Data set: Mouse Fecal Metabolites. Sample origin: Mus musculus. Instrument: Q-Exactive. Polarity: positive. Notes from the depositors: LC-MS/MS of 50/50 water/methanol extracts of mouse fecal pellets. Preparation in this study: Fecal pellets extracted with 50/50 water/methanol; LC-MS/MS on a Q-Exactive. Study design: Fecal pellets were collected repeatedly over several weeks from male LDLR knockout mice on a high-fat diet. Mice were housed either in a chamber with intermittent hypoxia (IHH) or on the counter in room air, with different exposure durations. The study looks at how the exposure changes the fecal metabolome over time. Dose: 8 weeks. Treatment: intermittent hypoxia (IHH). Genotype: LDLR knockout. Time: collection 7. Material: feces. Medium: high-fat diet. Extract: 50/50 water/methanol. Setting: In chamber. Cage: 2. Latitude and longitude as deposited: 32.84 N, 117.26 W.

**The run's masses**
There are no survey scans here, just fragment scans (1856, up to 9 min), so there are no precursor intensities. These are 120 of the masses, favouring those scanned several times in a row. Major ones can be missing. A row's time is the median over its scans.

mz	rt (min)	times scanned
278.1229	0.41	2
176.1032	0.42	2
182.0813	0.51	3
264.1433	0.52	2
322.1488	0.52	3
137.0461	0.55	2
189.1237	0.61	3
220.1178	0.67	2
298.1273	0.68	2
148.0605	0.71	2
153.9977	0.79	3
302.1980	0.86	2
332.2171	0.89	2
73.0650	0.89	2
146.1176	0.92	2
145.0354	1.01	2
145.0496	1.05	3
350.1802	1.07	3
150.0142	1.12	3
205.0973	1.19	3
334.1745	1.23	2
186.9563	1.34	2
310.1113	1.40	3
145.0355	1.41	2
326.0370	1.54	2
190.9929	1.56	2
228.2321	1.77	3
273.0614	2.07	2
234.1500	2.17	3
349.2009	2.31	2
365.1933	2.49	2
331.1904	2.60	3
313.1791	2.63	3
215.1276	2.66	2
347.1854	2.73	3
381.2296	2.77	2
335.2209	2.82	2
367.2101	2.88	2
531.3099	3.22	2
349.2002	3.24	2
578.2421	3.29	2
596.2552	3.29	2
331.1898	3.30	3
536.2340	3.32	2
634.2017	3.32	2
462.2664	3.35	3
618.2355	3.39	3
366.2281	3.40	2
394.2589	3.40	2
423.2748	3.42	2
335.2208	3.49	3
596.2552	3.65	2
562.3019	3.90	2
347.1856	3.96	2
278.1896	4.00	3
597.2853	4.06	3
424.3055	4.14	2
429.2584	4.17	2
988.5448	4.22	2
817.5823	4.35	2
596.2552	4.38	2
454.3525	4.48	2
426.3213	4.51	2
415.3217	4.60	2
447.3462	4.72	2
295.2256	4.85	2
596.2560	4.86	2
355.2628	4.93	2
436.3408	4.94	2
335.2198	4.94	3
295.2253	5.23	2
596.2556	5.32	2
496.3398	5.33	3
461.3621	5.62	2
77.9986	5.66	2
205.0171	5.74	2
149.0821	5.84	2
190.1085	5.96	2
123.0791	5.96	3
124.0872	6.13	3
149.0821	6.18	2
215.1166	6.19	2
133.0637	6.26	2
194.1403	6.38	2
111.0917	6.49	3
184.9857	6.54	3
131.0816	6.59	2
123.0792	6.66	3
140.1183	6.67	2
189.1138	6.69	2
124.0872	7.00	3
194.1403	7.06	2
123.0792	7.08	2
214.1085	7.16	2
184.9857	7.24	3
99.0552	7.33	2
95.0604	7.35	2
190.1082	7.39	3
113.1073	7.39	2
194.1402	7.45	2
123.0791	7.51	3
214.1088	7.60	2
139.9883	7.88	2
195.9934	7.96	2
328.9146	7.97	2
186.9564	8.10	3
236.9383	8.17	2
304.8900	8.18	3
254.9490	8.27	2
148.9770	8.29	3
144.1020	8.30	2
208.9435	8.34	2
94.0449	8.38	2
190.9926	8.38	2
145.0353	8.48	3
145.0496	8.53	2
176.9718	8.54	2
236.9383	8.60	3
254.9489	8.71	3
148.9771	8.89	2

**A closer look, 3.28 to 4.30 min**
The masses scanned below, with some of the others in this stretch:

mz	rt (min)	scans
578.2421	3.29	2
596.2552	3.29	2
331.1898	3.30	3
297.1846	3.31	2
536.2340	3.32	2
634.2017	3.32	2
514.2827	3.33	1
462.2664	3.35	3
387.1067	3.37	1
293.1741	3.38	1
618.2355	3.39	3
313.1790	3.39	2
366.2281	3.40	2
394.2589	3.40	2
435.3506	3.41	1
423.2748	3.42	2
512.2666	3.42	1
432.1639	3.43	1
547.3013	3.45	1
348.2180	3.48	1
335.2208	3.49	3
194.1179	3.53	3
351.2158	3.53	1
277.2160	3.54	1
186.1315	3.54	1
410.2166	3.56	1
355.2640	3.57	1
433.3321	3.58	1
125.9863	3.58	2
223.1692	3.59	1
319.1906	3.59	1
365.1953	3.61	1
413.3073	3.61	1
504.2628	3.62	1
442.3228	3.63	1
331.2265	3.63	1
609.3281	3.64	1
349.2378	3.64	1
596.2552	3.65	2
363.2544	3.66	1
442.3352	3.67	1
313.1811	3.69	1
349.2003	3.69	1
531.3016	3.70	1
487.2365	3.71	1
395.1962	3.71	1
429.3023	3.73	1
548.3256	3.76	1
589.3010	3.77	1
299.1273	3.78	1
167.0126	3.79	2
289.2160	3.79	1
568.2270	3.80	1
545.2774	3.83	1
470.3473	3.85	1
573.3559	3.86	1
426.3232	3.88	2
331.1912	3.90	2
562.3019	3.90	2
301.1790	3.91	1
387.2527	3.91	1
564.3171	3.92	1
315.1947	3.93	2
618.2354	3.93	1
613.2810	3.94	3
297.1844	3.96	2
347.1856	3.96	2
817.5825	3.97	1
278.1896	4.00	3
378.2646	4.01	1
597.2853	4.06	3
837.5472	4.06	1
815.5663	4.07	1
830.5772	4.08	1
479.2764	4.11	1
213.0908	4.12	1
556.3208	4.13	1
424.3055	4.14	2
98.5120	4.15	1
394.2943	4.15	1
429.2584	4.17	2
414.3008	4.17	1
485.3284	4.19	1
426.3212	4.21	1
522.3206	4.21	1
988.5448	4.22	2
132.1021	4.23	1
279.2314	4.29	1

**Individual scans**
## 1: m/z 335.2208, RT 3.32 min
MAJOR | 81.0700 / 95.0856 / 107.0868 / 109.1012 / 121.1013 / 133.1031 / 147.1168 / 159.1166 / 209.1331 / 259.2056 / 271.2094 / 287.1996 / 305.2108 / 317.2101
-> Mass differences fit H2O to 317.2101, CH2O to 305.2108. Formula candidates: C20H31O4+, score 0.81. Assuming C20H31O4+: fragments: 317.2101 C20H29O3+, 305.2108 C19H29O3+, 287.1996 C19H27O2+, 259.2056 C18H27O+, 159.1166 C12H15+, 147.1168 C11H15+, 121.1013 C9H13+, 109.1012 C8H13+, 95.0856 C7H11+, 81.0700 C6H9+. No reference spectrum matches. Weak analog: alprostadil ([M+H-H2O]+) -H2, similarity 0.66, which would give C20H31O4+.

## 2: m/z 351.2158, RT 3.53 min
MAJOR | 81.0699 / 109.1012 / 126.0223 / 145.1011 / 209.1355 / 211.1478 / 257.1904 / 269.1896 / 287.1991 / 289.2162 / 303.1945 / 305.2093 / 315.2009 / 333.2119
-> Mass differences fit CH2O2 to 305.2093, CH2O2 + H2O to 287.1991. Small ions: 145.1011 C11H13+, 109.1012 C8H13+, 81.0699 C6H9+. No confident formula. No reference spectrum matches.

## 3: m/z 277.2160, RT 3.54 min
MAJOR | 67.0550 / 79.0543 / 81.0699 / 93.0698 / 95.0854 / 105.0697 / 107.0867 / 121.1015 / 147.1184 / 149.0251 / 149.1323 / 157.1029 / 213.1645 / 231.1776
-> Small ions: 149.1323 C11H17+, 121.1015 C9H13+, 105.0697 C8H9+, 95.0854 C7H11+, 93.0698 C7H9+, 81.0699 C6H9+, 79.0543 C6H7+, 67.0550 C5H7+. No confident formula. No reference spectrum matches.

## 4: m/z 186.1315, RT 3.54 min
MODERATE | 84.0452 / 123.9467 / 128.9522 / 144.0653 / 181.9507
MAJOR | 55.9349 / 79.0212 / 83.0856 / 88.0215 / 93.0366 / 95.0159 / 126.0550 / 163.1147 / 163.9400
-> Ion formula probably C10H20NS+. Much of the strong signal is not assigned to this ion.

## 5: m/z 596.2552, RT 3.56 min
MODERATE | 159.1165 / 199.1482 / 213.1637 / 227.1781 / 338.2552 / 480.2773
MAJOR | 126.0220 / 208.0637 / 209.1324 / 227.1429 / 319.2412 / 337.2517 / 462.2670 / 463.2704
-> [M+H]+ of C26H45NO10S2; a weak lead is 3-Sulfocholyltaurine, CC(CCC(=O)NCCS(=O)(=O)O)C1CCC2C3C(O)CC4CC(OS(=O)(=O)O)CCC4(C)C3CC(O)C12C or something close to it. Class: Steroids and steroid derivatives.
Possible structures for C26H45NO10S2 [M+H]+ (probability): 3-Sulfocholyltaurine, CC(CCC(=O)NCCS(=O)(=O)O)C1CCC2C3C(O)CC4CC(OS(=O)(=O)O)CCC4(C)C3CC(O)C12C: 0.40 | CC(CCC(=O)NCCS(=O)(=O)O)C1CCC2C3C(OS(=O)(=O)O)CC4CC(O)CCC4(C)C3CC(O)C12C: 0.13 | CC(CCC(=O)NCCS(=O)(=O)O)C1CCC2C3C(OS(=O)(=O)O)C(O)C4CC(O)CCC4(C)C3CCC12C: 0.06 | other: 0.41
Peak assignments: m/z 480.2773 C22H42NO10+ | m/z 462.2670 C22H40NO9+ | m/z 337.2517 C24H33O+ | m/z 319.2412 C24H31+ | m/z 227.1781 C17H23+ | m/z 227.1429 C16H19O+ | m/z 213.1637 C16H21+ | m/z 209.1324 C16H17+ | m/z 208.0637 C7H14NO4S+ | m/z 199.1482 C15H19+ | m/z 159.1165 C12H15+ | m/z 126.0220 C2H8NO3S+

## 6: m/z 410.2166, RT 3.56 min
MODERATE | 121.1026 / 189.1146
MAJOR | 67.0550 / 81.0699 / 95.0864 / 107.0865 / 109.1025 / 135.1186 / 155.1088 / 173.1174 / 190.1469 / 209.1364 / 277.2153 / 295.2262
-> Small ions: 107.0865 C8H11+, 95.0864 C7H11+, 81.0699 C6H9+, 67.0550 C5H7+. No confident formula. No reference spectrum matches.

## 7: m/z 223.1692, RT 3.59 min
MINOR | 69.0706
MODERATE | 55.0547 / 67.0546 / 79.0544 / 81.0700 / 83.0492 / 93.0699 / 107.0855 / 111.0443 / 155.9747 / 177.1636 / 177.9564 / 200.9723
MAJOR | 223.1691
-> Likely formula C14H22O2 ([M+H]+, ion C14H23O2+).
Peak assignments: m/z 223.1691 precursor | m/z 177.1636 C13H21+ | m/z 111.0443 C6H7O2+ | m/z 107.0855 C8H11+ | m/z 93.0699 C7H9+ | m/z 83.0492 C5H7O+ | m/z 81.0700 C6H9+ | m/z 79.0544 C6H7+ | m/z 69.0706 C5H9+ | m/z 67.0546 C5H7+ | m/z 55.0547 C4H7+

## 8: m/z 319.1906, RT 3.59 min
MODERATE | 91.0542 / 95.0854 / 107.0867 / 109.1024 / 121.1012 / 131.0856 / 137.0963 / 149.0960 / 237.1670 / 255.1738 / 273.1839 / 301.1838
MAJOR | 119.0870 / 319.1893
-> Ion formula C19H27O4+; adduct and structure open.

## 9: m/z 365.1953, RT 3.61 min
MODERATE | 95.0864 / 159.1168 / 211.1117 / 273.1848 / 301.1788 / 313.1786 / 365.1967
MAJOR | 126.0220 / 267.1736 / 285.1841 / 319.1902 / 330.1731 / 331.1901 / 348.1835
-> Ion formula probably C20H29O6+.
Peak assignments: m/z 365.1967 precursor | m/z 319.1902 C19H27O4+ | m/z 301.1788 C19H25O3+ | m/z 285.1841 C19H25O2+ | m/z 273.1848 C18H25O2+ | m/z 267.1736 C19H23O+ | m/z 159.1168 C12H15+ | m/z 95.0864 C7H11+

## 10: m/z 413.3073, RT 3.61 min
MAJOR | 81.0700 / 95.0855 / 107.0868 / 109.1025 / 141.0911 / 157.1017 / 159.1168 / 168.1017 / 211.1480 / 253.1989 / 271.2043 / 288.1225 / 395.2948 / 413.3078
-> Ion formula C27H41O3+; adduct and structure open.

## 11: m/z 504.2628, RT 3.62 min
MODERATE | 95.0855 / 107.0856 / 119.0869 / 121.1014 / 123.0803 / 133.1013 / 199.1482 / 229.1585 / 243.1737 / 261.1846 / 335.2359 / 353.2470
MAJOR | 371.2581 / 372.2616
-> Ion formula C24H42NO8S+; adduct and structure open.

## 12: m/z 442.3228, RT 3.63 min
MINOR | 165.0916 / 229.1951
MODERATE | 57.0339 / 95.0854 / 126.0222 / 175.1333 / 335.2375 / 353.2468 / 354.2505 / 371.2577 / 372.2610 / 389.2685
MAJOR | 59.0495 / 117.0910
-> Small ions: 95.0854 C7H11+, 59.0495 C3H7O+, 57.0339 C3H5O+. No confident formula. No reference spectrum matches.

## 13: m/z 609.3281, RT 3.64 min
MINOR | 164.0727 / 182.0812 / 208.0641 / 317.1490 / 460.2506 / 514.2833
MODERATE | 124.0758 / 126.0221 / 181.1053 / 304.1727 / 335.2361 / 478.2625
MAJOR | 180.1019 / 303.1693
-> Likely formula C33H44N4O7 ([M+H]+, ion C33H45N4O7+).
Peak assignments: m/z 335.2361 C24H31O+ | m/z 303.1693 C17H23N2O3+ | m/z 180.1019 C10H14NO2+ | m/z 124.0758 C7H10NO+

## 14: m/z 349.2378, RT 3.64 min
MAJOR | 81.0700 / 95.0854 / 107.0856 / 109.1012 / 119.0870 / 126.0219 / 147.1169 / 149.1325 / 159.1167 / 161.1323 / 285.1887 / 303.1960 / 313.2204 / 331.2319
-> Likely formula C21H32O4 ([M+H]+, ion C21H33O4+).
Possible structures for C21H32O4 [M+H]+ (probability): Alfadolone, CC12CC(=O)C3C(CCC4CC(O)CCC43C)C1CCC2C(=O)CO: 0.38 | CC(=O)C1(O)CCC2C3CCC4CC(O)CCC4(C)C3C(=O)CC21C: 0.10 | other: 0.52
Peak assignments: m/z 303.1960 C19H27O3+ | m/z 161.1323 C12H17+ | m/z 159.1167 C12H15+ | m/z 149.1325 C11H17+ | m/z 147.1169 C11H15+ | m/z 109.1012 C8H13+ | m/z 107.0856 C8H11+ | m/z 95.0854 C7H11+ | m/z 81.0700 C6H9+

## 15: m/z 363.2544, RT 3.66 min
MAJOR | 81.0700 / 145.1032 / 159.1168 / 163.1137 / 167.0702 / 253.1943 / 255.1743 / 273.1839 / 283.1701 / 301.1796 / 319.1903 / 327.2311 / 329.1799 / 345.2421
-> Ion formula C22H35O4+; adduct and structure open.

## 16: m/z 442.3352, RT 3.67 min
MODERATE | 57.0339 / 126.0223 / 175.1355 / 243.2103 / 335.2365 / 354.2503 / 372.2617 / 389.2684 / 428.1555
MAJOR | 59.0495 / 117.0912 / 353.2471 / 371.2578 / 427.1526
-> Likely PPG (7), CC(O)COC(C)COC(C)COC(C)COC(C)COC(C)COC(C)CO (C21H44O8, [M+NH4]+). This scan alone may not settle the call.
Possible structures for C21H44O8 [M+NH4]+ (probability): PPG (7), CC(O)COC(C)COC(C)COC(C)COC(C)COC(C)COC(C)CO: 0.75 | other: 0.25
Peak assignments: m/z 243.2103 C18H27+ | m/z 175.1355 C12H17N+• | m/z 117.0912 C6H13O2+ | m/z 59.0495 C3H7O+ | m/z 57.0339 C3H5O+

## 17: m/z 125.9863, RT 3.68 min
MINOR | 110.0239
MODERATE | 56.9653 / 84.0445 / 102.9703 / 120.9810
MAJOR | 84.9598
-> Reads as calcium adduct ion (CaC3H4NO2+).

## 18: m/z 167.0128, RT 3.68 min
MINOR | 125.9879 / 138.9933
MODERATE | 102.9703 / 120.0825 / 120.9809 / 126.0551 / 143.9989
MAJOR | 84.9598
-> Reads as inorganic or metal-containing ion.

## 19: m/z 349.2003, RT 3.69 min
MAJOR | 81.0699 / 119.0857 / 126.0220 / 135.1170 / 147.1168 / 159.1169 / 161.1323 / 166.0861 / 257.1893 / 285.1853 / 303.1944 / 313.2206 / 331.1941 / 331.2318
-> Likely formula C20H28O5 ([M+H]+, ion C20H29O5+).
Peak assignments: m/z 303.1944 C19H27O3+ | m/z 285.1853 C19H25O2+ | m/z 257.1893 C18H25O+ | m/z 161.1323 C12H17+ | m/z 159.1169 C12H15+ | m/z 147.1168 C11H15+ | m/z 135.1170 C10H15+ | m/z 119.0857 C9H11+ | m/z 81.0699 C6H9+

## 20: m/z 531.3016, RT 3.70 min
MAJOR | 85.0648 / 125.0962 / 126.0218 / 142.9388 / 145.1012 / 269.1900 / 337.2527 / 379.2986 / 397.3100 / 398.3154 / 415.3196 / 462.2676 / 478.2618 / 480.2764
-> Ion formula probably C27H47O8S+. This scan alone may not settle the call.

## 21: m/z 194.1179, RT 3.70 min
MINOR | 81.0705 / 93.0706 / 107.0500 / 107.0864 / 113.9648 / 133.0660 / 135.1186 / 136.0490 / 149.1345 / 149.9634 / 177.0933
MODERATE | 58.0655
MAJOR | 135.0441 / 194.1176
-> Ion formula C11H16NO2+; adduct and structure open. This scan alone may not settle the call.
Peak assignments: m/z 194.1176 precursor | m/z 135.0441 C8H7O2+ | m/z 107.0864 C8H11+ | m/z 107.0500 C7H7O+ | m/z 93.0706 C7H9+ | m/z 58.0655 C3H8N+

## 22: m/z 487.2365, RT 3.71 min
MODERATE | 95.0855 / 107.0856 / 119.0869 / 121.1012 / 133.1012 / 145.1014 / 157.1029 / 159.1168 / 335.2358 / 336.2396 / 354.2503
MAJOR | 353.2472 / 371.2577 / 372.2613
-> Ion formula probably C24H39O8S+. This scan alone may not settle the call. Much of the strong signal is not assigned to this ion.

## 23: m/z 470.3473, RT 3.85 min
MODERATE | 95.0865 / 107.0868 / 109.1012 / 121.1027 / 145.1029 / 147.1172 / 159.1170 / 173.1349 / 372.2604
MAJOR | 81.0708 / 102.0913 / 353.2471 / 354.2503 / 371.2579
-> Ion formula probably C26H48NO6+.
Peak assignments: m/z 371.2579 C24H35O3+ | m/z 353.2471 C24H33O2+ | m/z 159.1170 C12H15+ | m/z 147.1172 C11H15+ | m/z 109.1012 C8H13+ | m/z 95.0865 C7H11+ | m/z 81.0708 C6H9+

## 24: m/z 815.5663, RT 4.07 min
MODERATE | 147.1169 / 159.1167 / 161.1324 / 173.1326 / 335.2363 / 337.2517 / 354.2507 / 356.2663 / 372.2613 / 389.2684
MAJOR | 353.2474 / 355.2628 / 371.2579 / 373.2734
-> Small ions: 173.1326 C13H17+, 161.1324 C12H17+, 159.1167 C12H15+, 147.1169 C11H15+. No confident formula. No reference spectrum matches.

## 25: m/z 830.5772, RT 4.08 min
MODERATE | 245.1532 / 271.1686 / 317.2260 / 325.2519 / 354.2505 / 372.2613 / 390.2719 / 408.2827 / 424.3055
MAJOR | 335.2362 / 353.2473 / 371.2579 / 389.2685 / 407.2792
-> [2M+NH4]+ of C24H38O5; best candidate, uncertain: 3-alpha-7-beta-12-keto, CC(CCC(=O)O)C1CCC2C3C(O)CC4CC(O)CCC4(C)C3CC(=O)C12C. Class: Steroids and steroid derivatives. This ion alone may not settle the call.
Peak assignments: m/z 424.3055 C24H42NO5+ | m/z 407.2792 C24H39O5+ | m/z 389.2685 C24H37O4+ | m/z 371.2579 C24H35O3+ | m/z 353.2473 C24H33O2+ | m/z 335.2362 C24H31O+ | m/z 325.2519 C23H33O+ | m/z 317.2260 C24H29+ | m/z 271.1686 C18H23O2+ | m/z 245.1532 C16H21O2+

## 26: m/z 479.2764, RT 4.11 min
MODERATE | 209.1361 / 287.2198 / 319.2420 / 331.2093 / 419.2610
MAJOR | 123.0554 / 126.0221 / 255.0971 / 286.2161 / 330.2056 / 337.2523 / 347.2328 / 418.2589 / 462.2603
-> Ion formula probably C25H39N2O7+.
Peak assignments: m/z 418.2589 C24H36NO5+ | m/z 347.2328 C20H31N2O3+ | m/z 337.2523 C24H33O+ | m/z 330.2056 C20H28NO3+ | m/z 319.2420 C24H31+ | m/z 286.2161 C19H28NO+ | m/z 255.0971 C11H15N2O5+ | m/z 123.0554 C6H7N2O+

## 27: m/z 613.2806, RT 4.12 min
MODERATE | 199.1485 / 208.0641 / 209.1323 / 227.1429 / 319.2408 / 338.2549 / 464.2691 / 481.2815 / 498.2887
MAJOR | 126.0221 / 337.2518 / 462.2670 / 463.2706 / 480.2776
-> [M+NH4]+ of C26H45NO10S2; a weak lead is 3-Sulfocholyltaurine, CC(CCC(=O)NCCS(=O)(=O)O)C1CCC2C3C(O)CC4CC(OS(=O)(=O)O)CCC4(C)C3CC(O)C12C or something close to it.
Possible structures for C26H45NO10S2 [M+NH4]+ (probability): 3-Sulfocholyltaurine, CC(CCC(=O)NCCS(=O)(=O)O)C1CCC2C3C(O)CC4CC(OS(=O)(=O)O)CCC4(C)C3CC(O)C12C: 0.28 | CC(CCC(=O)NCCS(=O)(=O)O)C1CCC2C3C(OS(=O)(=O)O)CC4CC(O)CCC4(C)C3CC(O)C12C: 0.14 | CC(CCC(=O)NCCS(=O)(=O)O)C1CCC2C3C(O)CC4CC(O)CCC4(C)C3CC(OS(=O)(=O)O)C12C (in silico): 0.03 | other: 0.55
Peak assignments: m/z 498.2887 C23H48NO6S2+ | m/z 480.2776 C22H42NO10+ | m/z 462.2670 C22H40NO9+ | m/z 227.1429 C16H19O+ | m/z 208.0641 C7H14NO4S+ | m/z 199.1485 C15H19+ | m/z 126.0221 C2H8NO3S+

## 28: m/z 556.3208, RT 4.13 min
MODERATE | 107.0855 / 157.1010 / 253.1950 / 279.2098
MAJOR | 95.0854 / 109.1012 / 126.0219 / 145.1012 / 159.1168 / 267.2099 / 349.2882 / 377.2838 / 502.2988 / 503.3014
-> Small ions: 159.1168 C12H15+, 157.1010 C12H13+, 145.1012 C11H13+, 109.1012 C8H13+, 107.0855 C8H11+, 95.0854 C7H11+. No confident formula. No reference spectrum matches.

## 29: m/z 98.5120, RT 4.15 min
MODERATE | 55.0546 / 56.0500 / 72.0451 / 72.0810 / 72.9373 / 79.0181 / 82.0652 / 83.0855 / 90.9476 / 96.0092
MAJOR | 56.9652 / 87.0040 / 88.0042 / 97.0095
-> No confident formula. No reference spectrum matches.

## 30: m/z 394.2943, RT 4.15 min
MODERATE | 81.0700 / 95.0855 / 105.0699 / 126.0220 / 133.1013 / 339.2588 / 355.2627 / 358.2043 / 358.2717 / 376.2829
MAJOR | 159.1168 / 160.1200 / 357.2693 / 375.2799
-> Small ions: 159.1168 C12H15+, 133.1013 C10H13+, 105.0699 C8H9+, 95.0855 C7H11+, 81.0700 C6H9+. No confident formula. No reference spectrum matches.

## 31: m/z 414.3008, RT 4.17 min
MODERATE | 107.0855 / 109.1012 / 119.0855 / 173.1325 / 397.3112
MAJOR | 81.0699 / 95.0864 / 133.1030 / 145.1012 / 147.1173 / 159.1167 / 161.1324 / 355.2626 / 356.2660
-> [M+H-2H2O]+ of C26H43NO5; a weak lead is Glycoursodeoxycholic acid, CC(CCC(=O)NCC(=O)O)C1CCC2C3C(O)CC4CC(O)CCC4(C)C3CCC12C or something close to it.
Possible structures (probability): Glycoursodeoxycholic acid, CC(CCC(=O)NCC(=O)O)C1CCC2C3C(O)CC4CC(O)CCC4(C)C3CCC12C as [M+H-2H2O]+: 0.20 | Glycohyodeoxycholic acid, CC(CCC(=O)NCC(=O)O)C1CCC2C3CC(O)C4CC(O)CCC4(C)C3CCC12C as [M+H-2H2O]+: 0.08 | CC(CCC(=O)O)C1CCC2C3C(O)CC4CC(OC(=O)CN)CCC4(C)C3CCC12C as [M+H-2H2O]+: 0.07 | CC(CCC(=O)NCC(=O)O)C1CCC2C3CC=C4CC(O)CCC4(C)C3CCC12C as [M+H-H2O]+: 0.04 | other: 0.61
Peak assignments: m/z 355.2626 C24H35O2+ | m/z 173.1325 C13H17+ | m/z 161.1324 C12H17+ | m/z 159.1167 C12H15+ | m/z 147.1173 C11H15+ | m/z 145.1012 C11H13+ | m/z 119.0855 C9H11+ | m/z 109.1012 C8H13+ | m/z 107.0855 C8H11+ | m/z 95.0864 C7H11+ | m/z 81.0699 C6H9+

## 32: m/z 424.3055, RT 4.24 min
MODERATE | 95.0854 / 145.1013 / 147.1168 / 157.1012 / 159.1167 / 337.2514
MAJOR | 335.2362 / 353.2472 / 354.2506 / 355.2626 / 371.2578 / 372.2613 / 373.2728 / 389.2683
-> Comes out with scan 25, and the two masses fit one molecule, C24H38O5, as [2M+NH4]+ there and [M+NH4]+ here. [M+NH4]+ of C24H38O5; a weak lead is 3-alpha-7-beta-12-keto, CC(CCC(=O)O)C1CCC2C3C(O)CC4CC(O)CCC4(C)C3CC(=O)C12C or something close to it.
Possible structures for C24H38O5 [M+NH4]+ (probability): 3-alpha-7-beta-12-keto, CC(CCC(=O)O)C1CCC2C3C(O)CC4CC(O)CCC4(C)C3CC(=O)C12C: 0.16 | CC(CCC(=O)O)C1CCC2C3C(O)C(=O)C4CC(O)CCC4(C)C3CCC12C: 0.08 | CC(CCC(=O)O)C1CCC2C3CCC4CC(O)CCC4(C)C3CC(=O)OC12C: 0.06 | CC(CCC(=O)O)C1CCC2C3C(O)CC4CC(O)CCC4(C)C3C(=O)CC12C: 0.04 | 3alpha,12beta-Dihydroxy-11-oxo-5beta-cholan-24-oic Acid, CC(CCC(=O)O)C1CCC2C3CCC4CC(O)CCC4(C)C3C(=O)C(O)C12C: 0.04 | other: 0.62
Peak assignments: m/z 389.2683 C24H37O4+ | m/z 371.2578 C24H35O3+ | m/z 353.2472 C24H33O2+ | m/z 335.2362 C24H31O+ | m/z 159.1167 C12H15+ | m/z 157.1012 C12H13+ | m/z 147.1168 C11H15+ | m/z 145.1013 C11H13+ | m/z 95.0854 C7H11+

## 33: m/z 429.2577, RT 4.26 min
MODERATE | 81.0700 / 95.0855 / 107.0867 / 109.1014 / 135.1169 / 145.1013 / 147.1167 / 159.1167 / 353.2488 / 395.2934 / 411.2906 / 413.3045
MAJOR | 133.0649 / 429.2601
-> Likely formula C24H38O5 ([M+Na]+, ion C24H38NaO5+).

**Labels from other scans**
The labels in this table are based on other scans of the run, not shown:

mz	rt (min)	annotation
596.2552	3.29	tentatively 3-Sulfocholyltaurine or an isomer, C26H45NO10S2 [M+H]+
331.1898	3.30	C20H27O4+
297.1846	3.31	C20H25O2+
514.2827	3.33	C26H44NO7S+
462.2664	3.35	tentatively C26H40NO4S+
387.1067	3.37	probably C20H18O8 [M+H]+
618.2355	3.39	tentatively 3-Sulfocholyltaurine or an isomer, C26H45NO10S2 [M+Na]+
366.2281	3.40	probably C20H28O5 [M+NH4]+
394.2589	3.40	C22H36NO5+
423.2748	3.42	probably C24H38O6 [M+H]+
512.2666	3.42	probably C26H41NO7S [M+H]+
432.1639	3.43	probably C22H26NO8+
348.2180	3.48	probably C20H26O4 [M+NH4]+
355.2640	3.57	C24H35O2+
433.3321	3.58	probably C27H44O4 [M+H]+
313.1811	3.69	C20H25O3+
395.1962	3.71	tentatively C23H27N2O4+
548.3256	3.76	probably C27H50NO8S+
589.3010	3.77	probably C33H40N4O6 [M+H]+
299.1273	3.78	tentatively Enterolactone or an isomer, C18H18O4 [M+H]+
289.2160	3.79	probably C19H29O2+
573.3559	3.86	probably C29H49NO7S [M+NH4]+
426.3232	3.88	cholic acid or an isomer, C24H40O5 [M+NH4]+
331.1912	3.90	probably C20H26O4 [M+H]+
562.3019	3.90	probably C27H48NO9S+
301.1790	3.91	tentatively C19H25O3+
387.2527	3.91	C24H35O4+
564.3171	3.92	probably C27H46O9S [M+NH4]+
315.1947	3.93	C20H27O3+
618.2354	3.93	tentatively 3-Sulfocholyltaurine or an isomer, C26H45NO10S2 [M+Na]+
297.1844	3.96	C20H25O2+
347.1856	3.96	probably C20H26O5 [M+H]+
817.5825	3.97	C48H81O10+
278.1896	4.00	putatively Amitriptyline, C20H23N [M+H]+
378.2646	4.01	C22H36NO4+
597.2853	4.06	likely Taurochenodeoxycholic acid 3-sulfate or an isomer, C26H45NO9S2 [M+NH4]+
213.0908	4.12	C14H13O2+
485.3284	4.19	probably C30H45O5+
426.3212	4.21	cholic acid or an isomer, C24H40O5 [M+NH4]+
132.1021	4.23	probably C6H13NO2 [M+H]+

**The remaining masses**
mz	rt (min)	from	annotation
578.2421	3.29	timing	probably [M+H-H2O]+ of the molecule that gives 596.2552 (tentatively 3-Sulfocholyltaurine or an isomer)
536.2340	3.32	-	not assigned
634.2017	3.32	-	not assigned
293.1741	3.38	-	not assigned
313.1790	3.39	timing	probably [M+H-2H2O]+ of the molecule that gives 366.2281 (C20H28O5)
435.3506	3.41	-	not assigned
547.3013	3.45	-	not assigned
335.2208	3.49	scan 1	not assigned
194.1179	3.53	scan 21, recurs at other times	probably C11H16NO2+ (perhaps background, or a peak's tail)
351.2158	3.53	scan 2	not assigned
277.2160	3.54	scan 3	not assigned
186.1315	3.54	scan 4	tentatively C10H20NS+ (the spectrum may be mixed)
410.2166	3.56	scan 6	not assigned
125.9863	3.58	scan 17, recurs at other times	probably a calcium adduct ion (perhaps background, or a peak's tail)
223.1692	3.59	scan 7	probably C14H22O2 [M+H]+
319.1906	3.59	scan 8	probably C19H27O4+
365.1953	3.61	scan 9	tentatively C20H29O6+
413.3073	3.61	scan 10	probably C27H41O3+
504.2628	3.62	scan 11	probably C24H42NO8S+
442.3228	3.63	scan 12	not assigned
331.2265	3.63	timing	probably [M+H-H2O]+ of the molecule that gives 349.2378 (C21H32O4)
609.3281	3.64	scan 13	probably C33H44N4O7 [M+H]+
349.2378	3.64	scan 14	probably C21H32O4 [M+H]+
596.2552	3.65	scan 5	tentatively 3-Sulfocholyltaurine or an isomer, C26H45NO10S2 [M+H]+
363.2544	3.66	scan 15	probably C22H35O4+
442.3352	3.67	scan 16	likely PPG (7), C21H44O8 [M+NH4]+, usually a lab contaminant
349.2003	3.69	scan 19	probably C20H28O5 [M+H]+
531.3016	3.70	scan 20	tentatively C27H47O8S+
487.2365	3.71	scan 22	tentatively C24H39O8S+ (the spectrum may be mixed)
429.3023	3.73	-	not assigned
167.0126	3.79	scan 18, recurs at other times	probably an inorganic or metal-containing ion (perhaps background, or a peak's tail)
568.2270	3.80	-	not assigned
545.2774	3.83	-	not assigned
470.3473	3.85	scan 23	tentatively C26H48NO6+
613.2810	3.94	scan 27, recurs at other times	tentatively 3-Sulfocholyltaurine or an isomer, C26H45NO10S2 [M+NH4]+ (perhaps background, or a peak's tail)
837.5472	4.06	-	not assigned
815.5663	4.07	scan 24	not assigned
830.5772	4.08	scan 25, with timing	probably [2M+NH4]+ of the molecule that gives 424.3055 (tentatively 3-alpha-7-beta-12-keto or an isomer)
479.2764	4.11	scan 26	tentatively C25H39N2O7+
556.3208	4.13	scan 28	not assigned
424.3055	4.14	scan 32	tentatively 3-alpha-7-beta-12-keto or an isomer, C24H38O5 [M+NH4]+
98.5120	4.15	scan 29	not assigned
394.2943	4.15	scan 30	not assigned
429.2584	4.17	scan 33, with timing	probably [M+Na]+ of the molecule that gives 424.3055 (tentatively 3-alpha-7-beta-12-keto or an isomer)
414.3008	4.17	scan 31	tentatively Glycoursodeoxycholic acid or an isomer, C26H43NO5 [M+H-2H2O]+
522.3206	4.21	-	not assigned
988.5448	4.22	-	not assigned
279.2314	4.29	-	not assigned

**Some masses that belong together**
- At 3.29 min, 2 masses probably come from one molecule, tentatively 3-Sulfocholyltaurine or an isomer (C26H45NO10S2): 596.2552 [M+H]+ and 578.2421 [M+H-H2O]+.
- At 3.40 min, 2 masses probably come from one molecule, C20H28O5: 366.2281 [M+NH4]+ and 313.1790 [M+H-2H2O]+.
- At 3.64 min, 2 masses probably come from one molecule, C21H32O4: 349.2378 [M+H]+ and 331.2265 [M+H-H2O]+.
- At 4.14 min, 3 masses probably come from one molecule, tentatively 3-alpha-7-beta-12-keto or an isomer (C24H38O5): 424.3055 [M+NH4]+, 429.2584 [M+Na]+ and 830.5772 [2M+NH4]+.